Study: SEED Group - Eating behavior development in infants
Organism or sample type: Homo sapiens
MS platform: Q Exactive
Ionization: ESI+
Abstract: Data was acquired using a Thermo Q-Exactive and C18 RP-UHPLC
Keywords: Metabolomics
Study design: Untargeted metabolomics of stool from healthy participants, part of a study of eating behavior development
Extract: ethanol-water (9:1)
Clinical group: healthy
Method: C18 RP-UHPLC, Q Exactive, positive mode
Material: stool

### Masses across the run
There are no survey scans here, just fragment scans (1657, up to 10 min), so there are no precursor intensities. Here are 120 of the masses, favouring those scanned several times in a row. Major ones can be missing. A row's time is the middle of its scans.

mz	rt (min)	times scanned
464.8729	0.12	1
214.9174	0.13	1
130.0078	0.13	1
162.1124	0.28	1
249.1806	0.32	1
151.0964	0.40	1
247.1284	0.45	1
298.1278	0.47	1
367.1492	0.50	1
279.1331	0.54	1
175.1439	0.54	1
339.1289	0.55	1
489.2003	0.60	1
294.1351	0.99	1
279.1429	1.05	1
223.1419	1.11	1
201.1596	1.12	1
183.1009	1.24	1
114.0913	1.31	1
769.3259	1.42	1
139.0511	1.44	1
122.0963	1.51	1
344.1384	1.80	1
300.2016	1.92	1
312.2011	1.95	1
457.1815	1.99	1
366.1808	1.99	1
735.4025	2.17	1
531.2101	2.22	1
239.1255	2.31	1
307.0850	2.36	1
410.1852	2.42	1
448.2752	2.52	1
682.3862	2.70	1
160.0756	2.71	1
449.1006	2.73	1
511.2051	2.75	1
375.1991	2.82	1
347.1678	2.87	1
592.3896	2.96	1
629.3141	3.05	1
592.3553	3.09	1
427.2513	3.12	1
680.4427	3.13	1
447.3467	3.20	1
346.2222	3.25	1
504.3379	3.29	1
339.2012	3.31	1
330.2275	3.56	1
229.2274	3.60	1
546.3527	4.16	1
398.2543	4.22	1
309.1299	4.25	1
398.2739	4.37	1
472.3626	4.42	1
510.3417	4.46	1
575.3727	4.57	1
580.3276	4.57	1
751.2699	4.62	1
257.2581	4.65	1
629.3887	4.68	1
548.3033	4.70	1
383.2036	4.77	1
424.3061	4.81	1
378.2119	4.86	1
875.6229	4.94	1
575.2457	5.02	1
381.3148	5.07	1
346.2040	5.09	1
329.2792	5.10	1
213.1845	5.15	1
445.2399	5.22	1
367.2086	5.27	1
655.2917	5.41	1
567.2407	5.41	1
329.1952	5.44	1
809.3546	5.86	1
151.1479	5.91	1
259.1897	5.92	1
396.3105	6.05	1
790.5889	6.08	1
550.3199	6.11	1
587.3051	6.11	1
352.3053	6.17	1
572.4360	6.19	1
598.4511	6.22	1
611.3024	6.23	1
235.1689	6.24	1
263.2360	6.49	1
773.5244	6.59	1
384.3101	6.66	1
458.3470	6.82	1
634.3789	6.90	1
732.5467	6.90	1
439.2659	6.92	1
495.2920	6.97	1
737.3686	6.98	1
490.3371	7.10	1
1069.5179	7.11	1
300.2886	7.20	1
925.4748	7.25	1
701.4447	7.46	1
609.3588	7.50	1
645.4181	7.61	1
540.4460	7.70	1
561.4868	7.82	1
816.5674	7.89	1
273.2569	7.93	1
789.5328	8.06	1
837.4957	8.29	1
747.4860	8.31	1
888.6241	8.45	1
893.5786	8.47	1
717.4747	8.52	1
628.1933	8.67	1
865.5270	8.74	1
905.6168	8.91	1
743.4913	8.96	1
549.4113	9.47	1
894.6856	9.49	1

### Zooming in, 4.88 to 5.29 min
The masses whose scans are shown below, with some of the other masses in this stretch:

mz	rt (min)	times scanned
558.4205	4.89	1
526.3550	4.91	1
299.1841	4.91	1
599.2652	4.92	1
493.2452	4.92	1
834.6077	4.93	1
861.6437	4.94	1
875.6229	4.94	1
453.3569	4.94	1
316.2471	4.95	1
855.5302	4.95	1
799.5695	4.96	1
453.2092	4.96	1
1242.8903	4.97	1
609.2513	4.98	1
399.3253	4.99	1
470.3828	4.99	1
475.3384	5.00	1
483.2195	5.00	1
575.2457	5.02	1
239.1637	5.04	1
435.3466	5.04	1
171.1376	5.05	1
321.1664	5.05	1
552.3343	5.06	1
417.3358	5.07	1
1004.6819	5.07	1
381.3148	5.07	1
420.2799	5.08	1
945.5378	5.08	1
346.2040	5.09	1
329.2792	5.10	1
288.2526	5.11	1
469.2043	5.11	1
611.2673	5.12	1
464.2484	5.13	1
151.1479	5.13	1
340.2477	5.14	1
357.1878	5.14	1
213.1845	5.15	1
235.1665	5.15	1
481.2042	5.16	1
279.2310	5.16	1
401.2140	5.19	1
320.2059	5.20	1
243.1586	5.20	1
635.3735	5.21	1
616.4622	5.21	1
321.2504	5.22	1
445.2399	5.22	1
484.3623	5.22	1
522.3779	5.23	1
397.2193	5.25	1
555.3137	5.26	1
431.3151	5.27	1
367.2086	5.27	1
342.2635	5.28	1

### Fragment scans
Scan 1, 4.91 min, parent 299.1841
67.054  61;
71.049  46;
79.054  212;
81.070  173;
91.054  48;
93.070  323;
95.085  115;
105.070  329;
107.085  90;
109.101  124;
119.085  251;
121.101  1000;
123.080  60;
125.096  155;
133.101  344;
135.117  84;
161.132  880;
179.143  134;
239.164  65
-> C16H27O5+; most likely C16H26O5 as [M+H]+. No structure assigned.
Peak assignments:
m/z 239.164 C14H23O3+
m/z 179.143 C12H19O+
m/z 161.132 C12H17+
m/z 135.117 C10H15+
m/z 125.096 C8H13O+
m/z 123.080 C8H11O+
m/z 121.101 C9H13+
m/z 119.085 C9H11+
m/z 109.101 C8H13+
m/z 107.085 C8H11+
m/z 105.070 C8H9+
m/z 95.085 C7H11+
m/z 93.070 C7H9+
m/z 91.054 C7H7+
m/z 81.070 C6H9+
m/z 79.054 C6H7+
m/z 71.049 C4H7O+
m/z 67.054 C5H7+

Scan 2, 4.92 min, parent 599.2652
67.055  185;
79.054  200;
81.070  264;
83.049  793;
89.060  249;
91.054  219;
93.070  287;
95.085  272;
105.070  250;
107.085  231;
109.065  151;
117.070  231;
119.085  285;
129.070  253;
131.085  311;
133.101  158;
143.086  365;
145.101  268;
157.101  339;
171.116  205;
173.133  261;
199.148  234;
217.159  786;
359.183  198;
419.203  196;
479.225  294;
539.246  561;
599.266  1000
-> Mass differences fit C2H4O2 to 539.246, C6H12O6 to 419.203. Small ions: 173.133 C13H17+, 171.116 C13H15+, 157.101 C12H13+, 145.101 C11H13+, 143.086 C11H11+, 131.085 C10H11+, 129.070 C10H9+, 119.085 C9H11+, 117.070 C9H9+, 107.085 C8H11+, 105.070 C8H9+, 95.085 C7H11+, 93.070 C7H9+, 91.054 C7H7+, 89.060 C4H9O2+, 83.049 C5H7O+, 81.070 C6H9+, 79.054 C6H7+, 67.055 C5H7+. Formula candidates: C24H43N2O15+, score 0.42.

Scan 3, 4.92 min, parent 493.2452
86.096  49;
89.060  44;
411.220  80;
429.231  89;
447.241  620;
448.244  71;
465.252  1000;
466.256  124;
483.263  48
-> Mass differences fit CO to 465.252, CH2O2 to 447.241.

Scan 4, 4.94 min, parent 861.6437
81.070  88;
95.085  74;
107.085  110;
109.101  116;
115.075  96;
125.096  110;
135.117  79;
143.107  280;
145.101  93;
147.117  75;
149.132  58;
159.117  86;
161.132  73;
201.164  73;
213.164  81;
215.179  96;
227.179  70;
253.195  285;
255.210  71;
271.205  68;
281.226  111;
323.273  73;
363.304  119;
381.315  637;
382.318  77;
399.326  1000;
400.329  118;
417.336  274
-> Small ions: 161.132 C12H17+, 159.117 C12H15+, 149.132 C11H17+, 147.117 C11H15+, 145.101 C11H13+, 143.107 C8H15O2+, 135.117 C10H15+, 109.101 C8H13+, 107.085 C8H11+, 95.085 C7H11+, 81.070 C6H9+.

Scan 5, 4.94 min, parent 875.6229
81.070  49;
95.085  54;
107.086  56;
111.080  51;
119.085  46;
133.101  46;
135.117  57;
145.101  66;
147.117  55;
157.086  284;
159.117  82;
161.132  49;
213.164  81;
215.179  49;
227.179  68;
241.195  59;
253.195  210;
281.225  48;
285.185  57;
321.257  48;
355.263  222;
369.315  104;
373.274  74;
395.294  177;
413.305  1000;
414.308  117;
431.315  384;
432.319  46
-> Small ions: 159.117 C12H15+, 157.086 C8H13O3+, 147.117 C11H15+, 145.101 C11H13+, 135.117 C10H15+, 111.080 C7H11O+, 107.086 C8H11+, 95.085 C7H11+.

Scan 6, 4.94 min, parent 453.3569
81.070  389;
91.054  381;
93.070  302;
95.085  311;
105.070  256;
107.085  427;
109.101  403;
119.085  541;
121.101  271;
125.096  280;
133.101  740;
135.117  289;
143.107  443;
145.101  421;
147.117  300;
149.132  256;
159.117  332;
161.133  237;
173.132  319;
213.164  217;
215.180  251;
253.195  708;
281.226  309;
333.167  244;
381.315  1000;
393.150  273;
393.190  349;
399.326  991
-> C27H48O5, [M+H]+: CC(CO)C(O)CCC(C)C1CCC2C3C(O)CC4CC(O)CCC4(C)C3CC(O)C12C or an isomer (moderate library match). Alternative with the same formula: 5beta-Bufol (CC(CCCC(C)(O)CO)C1CCC2C3C(O)CC4CC(O)CCC4(C)C3CC(O)C12C). Belongs to Steroids and steroid derivatives.
Peak assignments:
m/z 399.326 C27H43O2+
m/z 381.315 C27H41O+
m/z 215.180 C16H23+
m/z 213.164 C16H21+
m/z 173.132 C13H17+
m/z 161.133 C12H17+
m/z 159.117 C12H15+
m/z 149.132 C11H17+
m/z 147.117 C11H15+
m/z 145.101 C11H13+
m/z 143.107 C8H15O2+
m/z 135.117 C10H15+
m/z 121.101 C9H13+
m/z 119.085 C9H11+
m/z 109.101 C8H13+
m/z 107.085 C8H11+

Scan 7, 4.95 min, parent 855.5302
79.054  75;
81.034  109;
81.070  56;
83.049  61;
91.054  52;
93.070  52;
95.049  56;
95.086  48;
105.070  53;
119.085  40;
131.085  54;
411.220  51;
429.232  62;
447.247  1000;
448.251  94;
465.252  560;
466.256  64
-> Small ions: 131.085 C10H11+, 105.070 C8H9+, 95.049 C6H7O+, 93.070 C7H9+, 91.054 C7H7+, 83.049 C5H7O+, 81.070 C6H9+, 81.034 C5H5O+, 79.054 C6H7+.

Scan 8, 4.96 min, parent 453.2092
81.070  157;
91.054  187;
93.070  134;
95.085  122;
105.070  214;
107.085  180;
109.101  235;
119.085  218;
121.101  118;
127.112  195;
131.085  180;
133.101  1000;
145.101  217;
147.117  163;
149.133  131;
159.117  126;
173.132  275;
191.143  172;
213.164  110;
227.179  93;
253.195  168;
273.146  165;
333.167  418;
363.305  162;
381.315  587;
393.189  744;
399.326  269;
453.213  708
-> Mass differences fit C2H4O2 to 393.189, C6H12O6 to 273.146. Small ions: 173.132 C13H17+, 159.117 C12H15+, 149.133 C11H17+, 147.117 C11H15+, 145.101 C11H13+, 131.085 C10H11+, 127.112 C8H15O+, 121.101 C9H13+, 119.085 C9H11+, 109.101 C8H13+, 107.085 C8H11+, 105.070 C8H9+, 95.085 C7H11+, 93.070 C7H9+, 91.054 C7H7+, 81.070 C6H9+.

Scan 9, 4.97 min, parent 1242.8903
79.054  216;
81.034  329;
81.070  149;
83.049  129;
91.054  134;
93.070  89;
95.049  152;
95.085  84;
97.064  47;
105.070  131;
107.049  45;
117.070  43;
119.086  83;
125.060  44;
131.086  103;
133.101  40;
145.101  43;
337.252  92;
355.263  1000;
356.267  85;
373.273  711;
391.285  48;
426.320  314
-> Small ions: 131.086 C10H11+, 119.086 C9H11+, 105.070 C8H9+, 95.085 C7H11+, 95.049 C6H7O+, 93.070 C7H9+, 91.054 C7H7+, 83.049 C5H7O+, 81.070 C6H9+, 81.034 C5H5O+, 79.054 C6H7+.

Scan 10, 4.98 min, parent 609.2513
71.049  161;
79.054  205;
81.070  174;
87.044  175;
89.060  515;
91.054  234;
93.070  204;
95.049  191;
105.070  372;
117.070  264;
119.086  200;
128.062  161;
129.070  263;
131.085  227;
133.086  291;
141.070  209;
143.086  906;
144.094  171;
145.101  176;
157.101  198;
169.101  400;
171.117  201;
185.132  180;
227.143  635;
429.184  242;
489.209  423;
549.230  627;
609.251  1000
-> C28H42NaO13+; most likely C28H42O13 as [M+Na]+. No structure assigned.
Peak assignments:
m/z 609.251 C28H42NaO13+ (precursor)
m/z 549.230 C26H38NaO11+
m/z 227.143 C16H19O+
m/z 185.132 C14H17+
m/z 171.117 C13H15+
m/z 169.101 C13H13+
m/z 157.101 C12H13+
m/z 145.101 C11H13+
m/z 144.094 C11H12+•
m/z 143.086 C11H11+
m/z 141.070 C11H9+
m/z 131.085 C10H11+
m/z 129.070 C10H9+
m/z 128.062 C10H8+•
m/z 119.086 C9H11+
m/z 117.070 C9H9+
m/z 105.070 C8H9+
m/z 95.049 C6H7O+
m/z 93.070 C7H9+
m/z 91.054 C7H7+
m/z 89.060 C4H9O2+
m/z 87.044 C4H7O2+
m/z 81.070 C6H9+
m/z 79.054 C6H7+
m/z 71.049 C4H7O+

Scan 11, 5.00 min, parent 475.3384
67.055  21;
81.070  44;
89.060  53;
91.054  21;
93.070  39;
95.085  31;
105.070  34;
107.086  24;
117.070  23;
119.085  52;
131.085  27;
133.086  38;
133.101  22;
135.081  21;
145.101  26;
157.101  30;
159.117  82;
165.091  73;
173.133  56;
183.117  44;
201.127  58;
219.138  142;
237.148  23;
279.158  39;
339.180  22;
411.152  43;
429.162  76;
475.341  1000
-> Elutes with scan 6, and together they fit one molecule, C27H48O5, as [M+H]+ there and [M+Na]+ here. So this ion is probably C27H48NaO5+.
Peak assignments:
m/z 475.341 C27H48NaO5+ (precursor)
m/z 279.158 C16H23O4+
m/z 237.148 C14H21O3+
m/z 219.138 C14H19O2+
m/z 201.127 C14H17O+
m/z 183.117 C14H15+
m/z 173.133 C13H17+
m/z 165.091 C10H13O2+
m/z 159.117 C12H15+
m/z 157.101 C12H13+
m/z 145.101 C11H13+
m/z 135.081 C9H11O+
m/z 131.085 C10H11+
m/z 119.085 C9H11+
m/z 117.070 C9H9+
m/z 107.086 C8H11+
m/z 105.070 C8H9+
m/z 95.085 C7H11+
m/z 93.070 C7H9+
m/z 91.054 C7H7+
m/z 81.070 C6H9+
m/z 67.055 C5H7+

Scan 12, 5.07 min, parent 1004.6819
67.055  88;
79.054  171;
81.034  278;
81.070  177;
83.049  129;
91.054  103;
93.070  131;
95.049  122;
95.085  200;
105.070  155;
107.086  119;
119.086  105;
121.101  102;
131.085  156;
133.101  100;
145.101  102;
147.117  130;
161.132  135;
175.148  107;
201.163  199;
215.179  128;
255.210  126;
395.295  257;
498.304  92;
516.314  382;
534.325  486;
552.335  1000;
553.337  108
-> Small ions: 161.132 C12H17+, 147.117 C11H15+, 145.101 C11H13+, 131.085 C10H11+, 121.101 C9H13+, 119.086 C9H11+, 107.086 C8H11+, 105.070 C8H9+, 95.085 C7H11+, 95.049 C6H7O+, 93.070 C7H9+, 91.054 C7H7+, 83.049 C5H7O+, 81.070 C6H9+, 81.034 C5H5O+, 79.054 C6H7+, 67.055 C5H7+.

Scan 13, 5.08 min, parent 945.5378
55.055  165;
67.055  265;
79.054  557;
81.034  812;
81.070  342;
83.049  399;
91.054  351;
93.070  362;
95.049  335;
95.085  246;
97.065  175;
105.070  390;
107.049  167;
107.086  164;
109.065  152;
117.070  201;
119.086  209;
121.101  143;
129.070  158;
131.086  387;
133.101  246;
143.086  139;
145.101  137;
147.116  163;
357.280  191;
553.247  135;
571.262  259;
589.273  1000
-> Small ions: 147.116 C11H15+, 145.101 C11H13+, 143.086 C11H11+, 131.086 C10H11+, 129.070 C10H9+, 121.101 C9H13+, 119.086 C9H11+, 117.070 C9H9+, 109.065 C7H9O+, 107.086 C8H11+, 107.049 C7H7O+, 105.070 C8H9+, 97.065 C6H9O+, 95.085 C7H11+, 93.070 C7H9+, 91.054 C7H7+, 83.049 C5H7O+, 81.070 C6H9+, 81.034 C5H5O+, 79.054 C6H7+, 67.055 C5H7+, 55.055 C4H7+.

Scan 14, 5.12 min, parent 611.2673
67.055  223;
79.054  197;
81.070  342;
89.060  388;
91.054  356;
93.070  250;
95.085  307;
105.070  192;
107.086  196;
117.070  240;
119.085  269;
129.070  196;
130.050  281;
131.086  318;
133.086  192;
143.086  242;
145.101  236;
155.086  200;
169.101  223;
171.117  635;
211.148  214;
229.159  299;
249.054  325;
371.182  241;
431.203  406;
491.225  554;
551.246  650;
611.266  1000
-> Ion formula probably C28H44NaO13+.
Peak assignments:
m/z 611.266 C28H44NaO13+ (precursor)
m/z 551.246 C26H40NaO11+
m/z 431.203 C22H32NaO7+
m/z 371.182 C20H28NaO5+
m/z 249.054 C16H9O3+
m/z 229.159 C16H21O+
m/z 211.148 C16H19+
m/z 171.117 C13H15+
m/z 169.101 C13H13+
m/z 155.086 C12H11+
m/z 145.101 C11H13+
m/z 143.086 C11H11+
m/z 131.086 C10H11+
m/z 129.070 C10H9+
m/z 119.085 C9H11+
m/z 117.070 C9H9+
m/z 107.086 C8H11+
m/z 105.070 C8H9+
m/z 95.085 C7H11+
m/z 93.070 C7H9+
m/z 91.054 C7H7+
m/z 89.060 C4H9O2+
m/z 81.070 C6H9+
m/z 79.054 C6H7+
m/z 67.055 C5H7+

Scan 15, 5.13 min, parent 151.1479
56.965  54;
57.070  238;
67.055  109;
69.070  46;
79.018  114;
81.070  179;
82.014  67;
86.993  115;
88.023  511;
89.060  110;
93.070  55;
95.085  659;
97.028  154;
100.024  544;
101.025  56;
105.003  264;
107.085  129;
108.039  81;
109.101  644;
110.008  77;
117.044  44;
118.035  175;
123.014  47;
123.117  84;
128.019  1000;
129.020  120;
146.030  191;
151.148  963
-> Composition C11H19+; not identified further. Some main peaks are unassigned, so the spectrum may be mixed.

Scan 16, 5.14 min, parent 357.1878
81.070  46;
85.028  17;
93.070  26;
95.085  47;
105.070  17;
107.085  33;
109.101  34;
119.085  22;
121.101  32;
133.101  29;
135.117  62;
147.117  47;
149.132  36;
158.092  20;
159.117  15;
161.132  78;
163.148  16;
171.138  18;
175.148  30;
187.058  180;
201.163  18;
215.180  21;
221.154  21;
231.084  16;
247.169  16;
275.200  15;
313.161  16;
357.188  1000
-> C16H30NaO7+; most likely C16H30O7 as [M+Na]+. No structure assigned. Another ion of the same compound would help confirm this.
Peak assignments:
m/z 357.188 C16H30NaO7+ (precursor)
m/z 313.161 C14H26NaO6+
m/z 231.084 C8H16NaO6+
m/z 221.154 C14H21O2+
m/z 201.163 C15H21+
m/z 187.058 C6H12NaO5+
m/z 175.148 C13H19+
m/z 171.138 C10H19O2+
m/z 163.148 C12H19+
m/z 161.132 C12H17+
m/z 159.117 C12H15+
m/z 149.132 C11H17+
m/z 147.117 C11H15+
m/z 135.117 C10H15+
m/z 121.101 C9H13+
m/z 119.085 C9H11+
m/z 109.101 C8H13+
m/z 107.085 C8H11+
m/z 105.070 C8H9+
m/z 95.085 C7H11+
m/z 93.070 C7H9+
m/z 85.028 C4H5O2+
m/z 81.070 C6H9+

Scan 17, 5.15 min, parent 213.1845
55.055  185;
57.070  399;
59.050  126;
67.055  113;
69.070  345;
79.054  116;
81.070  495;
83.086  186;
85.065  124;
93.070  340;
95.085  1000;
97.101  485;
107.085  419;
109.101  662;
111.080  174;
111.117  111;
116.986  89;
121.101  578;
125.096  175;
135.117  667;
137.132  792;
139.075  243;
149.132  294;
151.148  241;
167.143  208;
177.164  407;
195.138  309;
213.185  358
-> C13H25O2+; most likely C13H24O2 as [M+H]+. No structure assigned.
Peak assignments:
m/z 213.185 C13H25O2+ (precursor)
m/z 177.164 C13H21+
m/z 167.143 C11H19O+
m/z 151.148 C11H19+
m/z 149.132 C11H17+
m/z 137.132 C10H17+
m/z 135.117 C10H15+
m/z 125.096 C8H13O+
m/z 111.117 C8H15+
m/z 111.080 C7H11O+
m/z 109.101 C8H13+
m/z 107.085 C8H11+
m/z 97.101 C7H13+
m/z 95.085 C7H11+
m/z 93.070 C7H9+
m/z 85.065 C5H9O+
m/z 83.086 C6H11+
m/z 81.070 C6H9+
m/z 79.054 C6H7+
m/z 69.070 C5H9+
m/z 67.055 C5H7+
m/z 59.050 C3H7O+
m/z 57.070 C4H9+
m/z 55.055 C4H7+

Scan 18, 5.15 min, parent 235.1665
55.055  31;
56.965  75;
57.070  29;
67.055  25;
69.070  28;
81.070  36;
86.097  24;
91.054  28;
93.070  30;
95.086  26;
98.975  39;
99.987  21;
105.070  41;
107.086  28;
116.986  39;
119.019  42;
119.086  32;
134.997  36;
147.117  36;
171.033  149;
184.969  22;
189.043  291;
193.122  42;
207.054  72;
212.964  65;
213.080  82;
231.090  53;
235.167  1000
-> Appears at about the same time as scan 17, and the two masses fit one molecule, C13H24O2, as [M+H]+ there and [M+Na]+ here. That would make the ion C13H24NaO2+.

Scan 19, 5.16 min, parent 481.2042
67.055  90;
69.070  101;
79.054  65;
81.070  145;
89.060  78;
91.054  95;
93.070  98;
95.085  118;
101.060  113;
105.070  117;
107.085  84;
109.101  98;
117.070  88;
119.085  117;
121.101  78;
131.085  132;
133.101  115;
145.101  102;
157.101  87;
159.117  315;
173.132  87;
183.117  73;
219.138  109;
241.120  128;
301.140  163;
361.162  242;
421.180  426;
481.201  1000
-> C22H34NaO10+; most likely C22H34O10 as [M+Na]+. No structure assigned.
Peak assignments:
m/z 481.201 C22H34NaO10+ (precursor)
m/z 361.162 C18H26NaO6+
m/z 301.140 C16H22NaO4+
m/z 241.120 C14H18NaO2+
m/z 219.138 C14H19O2+
m/z 183.117 C14H15+
m/z 173.132 C13H17+
m/z 159.117 C12H15+
m/z 157.101 C12H13+
m/z 145.101 C11H13+
m/z 131.085 C10H11+
m/z 121.101 C9H13+
m/z 119.085 C9H11+
m/z 117.070 C9H9+
m/z 109.101 C8H13+
m/z 107.085 C8H11+
m/z 105.070 C8H9+
m/z 101.060 C5H9O2+
m/z 95.085 C7H11+
m/z 93.070 C7H9+
m/z 91.054 C7H7+
m/z 89.060 C4H9O2+
m/z 81.070 C6H9+
m/z 79.054 C6H7+
m/z 69.070 C5H9+
m/z 67.055 C5H7+

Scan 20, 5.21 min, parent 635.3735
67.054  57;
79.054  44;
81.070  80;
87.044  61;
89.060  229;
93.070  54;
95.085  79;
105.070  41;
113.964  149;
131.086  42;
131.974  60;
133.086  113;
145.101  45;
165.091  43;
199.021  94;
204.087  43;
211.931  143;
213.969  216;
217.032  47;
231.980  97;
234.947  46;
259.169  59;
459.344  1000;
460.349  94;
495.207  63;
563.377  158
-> C33H56NaO10+; most likely C33H56O10 as [M+Na]+. No structure assigned.
Peak assignments:
m/z 459.344 C27H48NaO4+
m/z 259.169 C17H23O2+
m/z 217.032 C6H10NaO7+
m/z 199.021 C6H8NaO6+
m/z 165.091 C10H13O2+
m/z 145.101 C11H13+
m/z 131.086 C10H11+
m/z 105.070 C8H9+
m/z 95.085 C7H11+
m/z 93.070 C7H9+
m/z 89.060 C4H9O2+
m/z 87.044 C4H7O2+
m/z 81.070 C6H9+
m/z 79.054 C6H7+
m/z 67.054 C5H7+

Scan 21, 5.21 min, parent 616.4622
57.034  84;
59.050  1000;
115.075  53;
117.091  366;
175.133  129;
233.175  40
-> Likely PPG (10), CC(O)COC(C)COC(C)COC(C)COC(C)COC(C)COC(C)COC(C)COC(C)COC(C)CO (C30H62O11, [M+NH4]+). Class: Organooxygen compounds.
Peak assignments:
m/z 233.175 C12H25O4+
m/z 175.133 C9H19O3+
m/z 117.091 C6H13O2+
m/z 115.075 C6H11O2+
m/z 59.050 C3H7O+
m/z 57.034 C3H5O+
Structure candidates for C30H62O11 [M+NH4]+, most likely first:
PPG (10), CC(O)COC(C)COC(C)COC(C)COC(C)COC(C)COC(C)COC(C)COC(C)COC(C)CO (81%)
CC(O)COC(C)COC(C)COC(C)COC(C)COCC(C)OCC(C)OCC(C)OCC(C)OCC(C)O (6%)
other (13%)

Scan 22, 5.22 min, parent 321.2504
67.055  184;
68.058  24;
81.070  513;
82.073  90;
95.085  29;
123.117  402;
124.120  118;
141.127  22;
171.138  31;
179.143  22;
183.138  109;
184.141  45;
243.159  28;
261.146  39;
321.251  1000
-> C17H34N2NaO2+; most likely C17H34N2O2 as [M+Na]+. No structure assigned. Another ion of the same compound would help confirm this.
Peak assignments:
m/z 321.251 C17H34N2NaO2+ (precursor)
m/z 183.138 C11H19O2+
m/z 179.143 C12H19O+
m/z 171.138 C10H19O2+
m/z 141.127 C9H17O+
m/z 123.117 C9H15+
m/z 95.085 C7H11+
m/z 81.070 C6H9+
m/z 67.055 C5H7+

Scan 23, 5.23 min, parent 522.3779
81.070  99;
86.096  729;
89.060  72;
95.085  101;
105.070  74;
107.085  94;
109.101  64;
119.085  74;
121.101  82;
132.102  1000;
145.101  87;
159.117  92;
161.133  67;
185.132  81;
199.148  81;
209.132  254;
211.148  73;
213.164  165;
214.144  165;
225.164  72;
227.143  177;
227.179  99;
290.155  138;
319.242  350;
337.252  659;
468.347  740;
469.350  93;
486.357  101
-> Likely Leucocholic acid, CC(C)CC(NC(=O)CCC(C)C1CCC2C3C(O)CC4CC(O)CCC4(C)C3CC(O)C12C)C(=O)O or a close isomer (C30H51NO6, [M+H]+). Class: Steroids and steroid derivatives.
Peak assignments:
m/z 486.357 C30H48NO4+
m/z 468.347 C30H46NO3+
m/z 227.179 C17H23+
m/z 227.143 C16H19O+
m/z 225.164 C17H21+
m/z 214.144 C11H20NO3+
m/z 213.164 C16H21+
m/z 211.148 C16H19+
m/z 209.132 C16H17+
m/z 199.148 C15H19+
m/z 185.132 C14H17+
m/z 161.133 C12H17+
m/z 159.117 C12H15+
m/z 145.101 C11H13+
m/z 132.102 C6H14NO2+
m/z 121.101 C9H13+
m/z 119.085 C9H11+
m/z 109.101 C8H13+
m/z 107.085 C8H11+
m/z 105.070 C8H9+
m/z 95.085 C7H11+
m/z 86.096 C5H12N+
m/z 81.070 C6H9+

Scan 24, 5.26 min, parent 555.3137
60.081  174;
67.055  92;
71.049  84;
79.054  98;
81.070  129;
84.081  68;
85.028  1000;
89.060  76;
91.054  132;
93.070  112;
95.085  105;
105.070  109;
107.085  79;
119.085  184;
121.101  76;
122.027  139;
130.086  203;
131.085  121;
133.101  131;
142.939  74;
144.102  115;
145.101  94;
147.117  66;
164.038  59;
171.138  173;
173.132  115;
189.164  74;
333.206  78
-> Small ions: 173.132 C13H17+, 147.117 C11H15+, 145.101 C11H13+, 144.102 C7H14NO2+, 131.085 C10H11+, 130.086 C6H12NO2+, 121.101 C9H13+, 119.085 C9H11+, 107.085 C8H11+, 105.070 C8H9+, 95.085 C7H11+, 93.070 C7H9+, 91.054 C7H7+, 89.060 C4H9O2+, 85.028 C4H5O2+, 84.081 C5H10N+, 81.070 C6H9+, 79.054 C6H7+, 71.049 C4H7O+, 67.055 C5H7+, 60.081 C3H10N+.

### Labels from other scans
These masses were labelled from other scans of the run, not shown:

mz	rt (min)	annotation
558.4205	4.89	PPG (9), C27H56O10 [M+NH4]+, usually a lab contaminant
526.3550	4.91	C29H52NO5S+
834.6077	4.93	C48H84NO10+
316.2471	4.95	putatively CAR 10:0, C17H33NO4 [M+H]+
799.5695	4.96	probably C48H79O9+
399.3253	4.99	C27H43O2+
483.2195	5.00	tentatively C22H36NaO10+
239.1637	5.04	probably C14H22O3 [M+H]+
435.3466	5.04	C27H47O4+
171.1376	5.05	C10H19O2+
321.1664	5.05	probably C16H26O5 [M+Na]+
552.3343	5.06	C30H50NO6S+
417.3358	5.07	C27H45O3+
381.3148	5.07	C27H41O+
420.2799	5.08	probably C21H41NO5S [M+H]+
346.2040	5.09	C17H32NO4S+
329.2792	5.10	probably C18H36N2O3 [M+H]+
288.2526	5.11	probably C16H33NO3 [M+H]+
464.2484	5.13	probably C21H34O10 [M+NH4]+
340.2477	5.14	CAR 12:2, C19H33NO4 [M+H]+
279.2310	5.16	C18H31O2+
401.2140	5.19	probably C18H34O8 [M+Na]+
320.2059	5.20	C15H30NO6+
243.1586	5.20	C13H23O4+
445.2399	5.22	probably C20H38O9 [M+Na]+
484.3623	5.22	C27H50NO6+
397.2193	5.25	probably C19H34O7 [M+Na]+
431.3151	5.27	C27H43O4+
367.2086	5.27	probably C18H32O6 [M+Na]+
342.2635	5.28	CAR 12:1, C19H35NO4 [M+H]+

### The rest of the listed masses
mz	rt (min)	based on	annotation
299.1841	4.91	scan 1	probably C16H26O5 [M+H]+
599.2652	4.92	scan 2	not assigned
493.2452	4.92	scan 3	not assigned
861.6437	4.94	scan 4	not assigned
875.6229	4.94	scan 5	not assigned
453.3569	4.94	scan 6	tentatively CC(CO)C(O)CCC(C)C1CCC2C3C(O)CC4CC(O)CCC4(C)C3CC(O)C12C or an isomer, C27H48O5 [M+H]+
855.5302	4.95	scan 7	not assigned
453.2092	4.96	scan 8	not assigned
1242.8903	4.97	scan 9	not assigned
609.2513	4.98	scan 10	probably C28H42O13 [M+Na]+
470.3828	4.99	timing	probably [M+NH4]+ of the molecule that gives 453.3569 (C27H48O5)
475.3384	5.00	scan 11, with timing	probably [M+Na]+ of the molecule that gives 453.3569 (C27H48O5)
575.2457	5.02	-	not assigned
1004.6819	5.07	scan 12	not assigned
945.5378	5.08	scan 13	not assigned
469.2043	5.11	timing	probably [M+Na]+ of the molecule that gives 464.2484 (C21H34O10)
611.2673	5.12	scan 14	tentatively C28H44NaO13+
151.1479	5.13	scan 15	probably C11H19+ (the spectrum may be mixed)
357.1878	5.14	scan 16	probably C16H30O7 [M+Na]+
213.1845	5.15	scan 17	probably C13H24O2 [M+H]+
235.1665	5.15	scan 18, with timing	probably [M+Na]+ of the molecule that gives 213.1845 (C13H24O2)
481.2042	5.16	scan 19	probably C22H34O10 [M+Na]+
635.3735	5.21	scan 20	probably C33H56O10 [M+Na]+
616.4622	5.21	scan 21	likely PPG (10), C30H62O11 [M+NH4]+, usually a lab contaminant
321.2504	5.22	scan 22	probably C17H34N2O2 [M+Na]+
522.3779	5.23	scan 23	likely Leucocholic acid or an isomer, C30H51NO6 [M+H]+
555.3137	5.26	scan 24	not assigned

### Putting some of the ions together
- At 4.94 min, 3 masses probably come from one molecule, tentatively CC(CO)C(O)CCC(C)C1CCC2C3C(O)CC4CC(O)CCC4(C)C3CC(O)C12C or an isomer (C27H48O5): 453.3569 [M+H]+, 475.3384 [M+Na]+ and 470.3828 [M+NH4]+.
- At 5.13 min, 2 masses probably come from one molecule, C21H34O10: 464.2484 [M+NH4]+ and 469.2043 [M+Na]+.
- At 5.15 min, 2 masses probably come from one molecule, C13H24O2: 213.1845 [M+H]+ and 235.1665 [M+Na]+.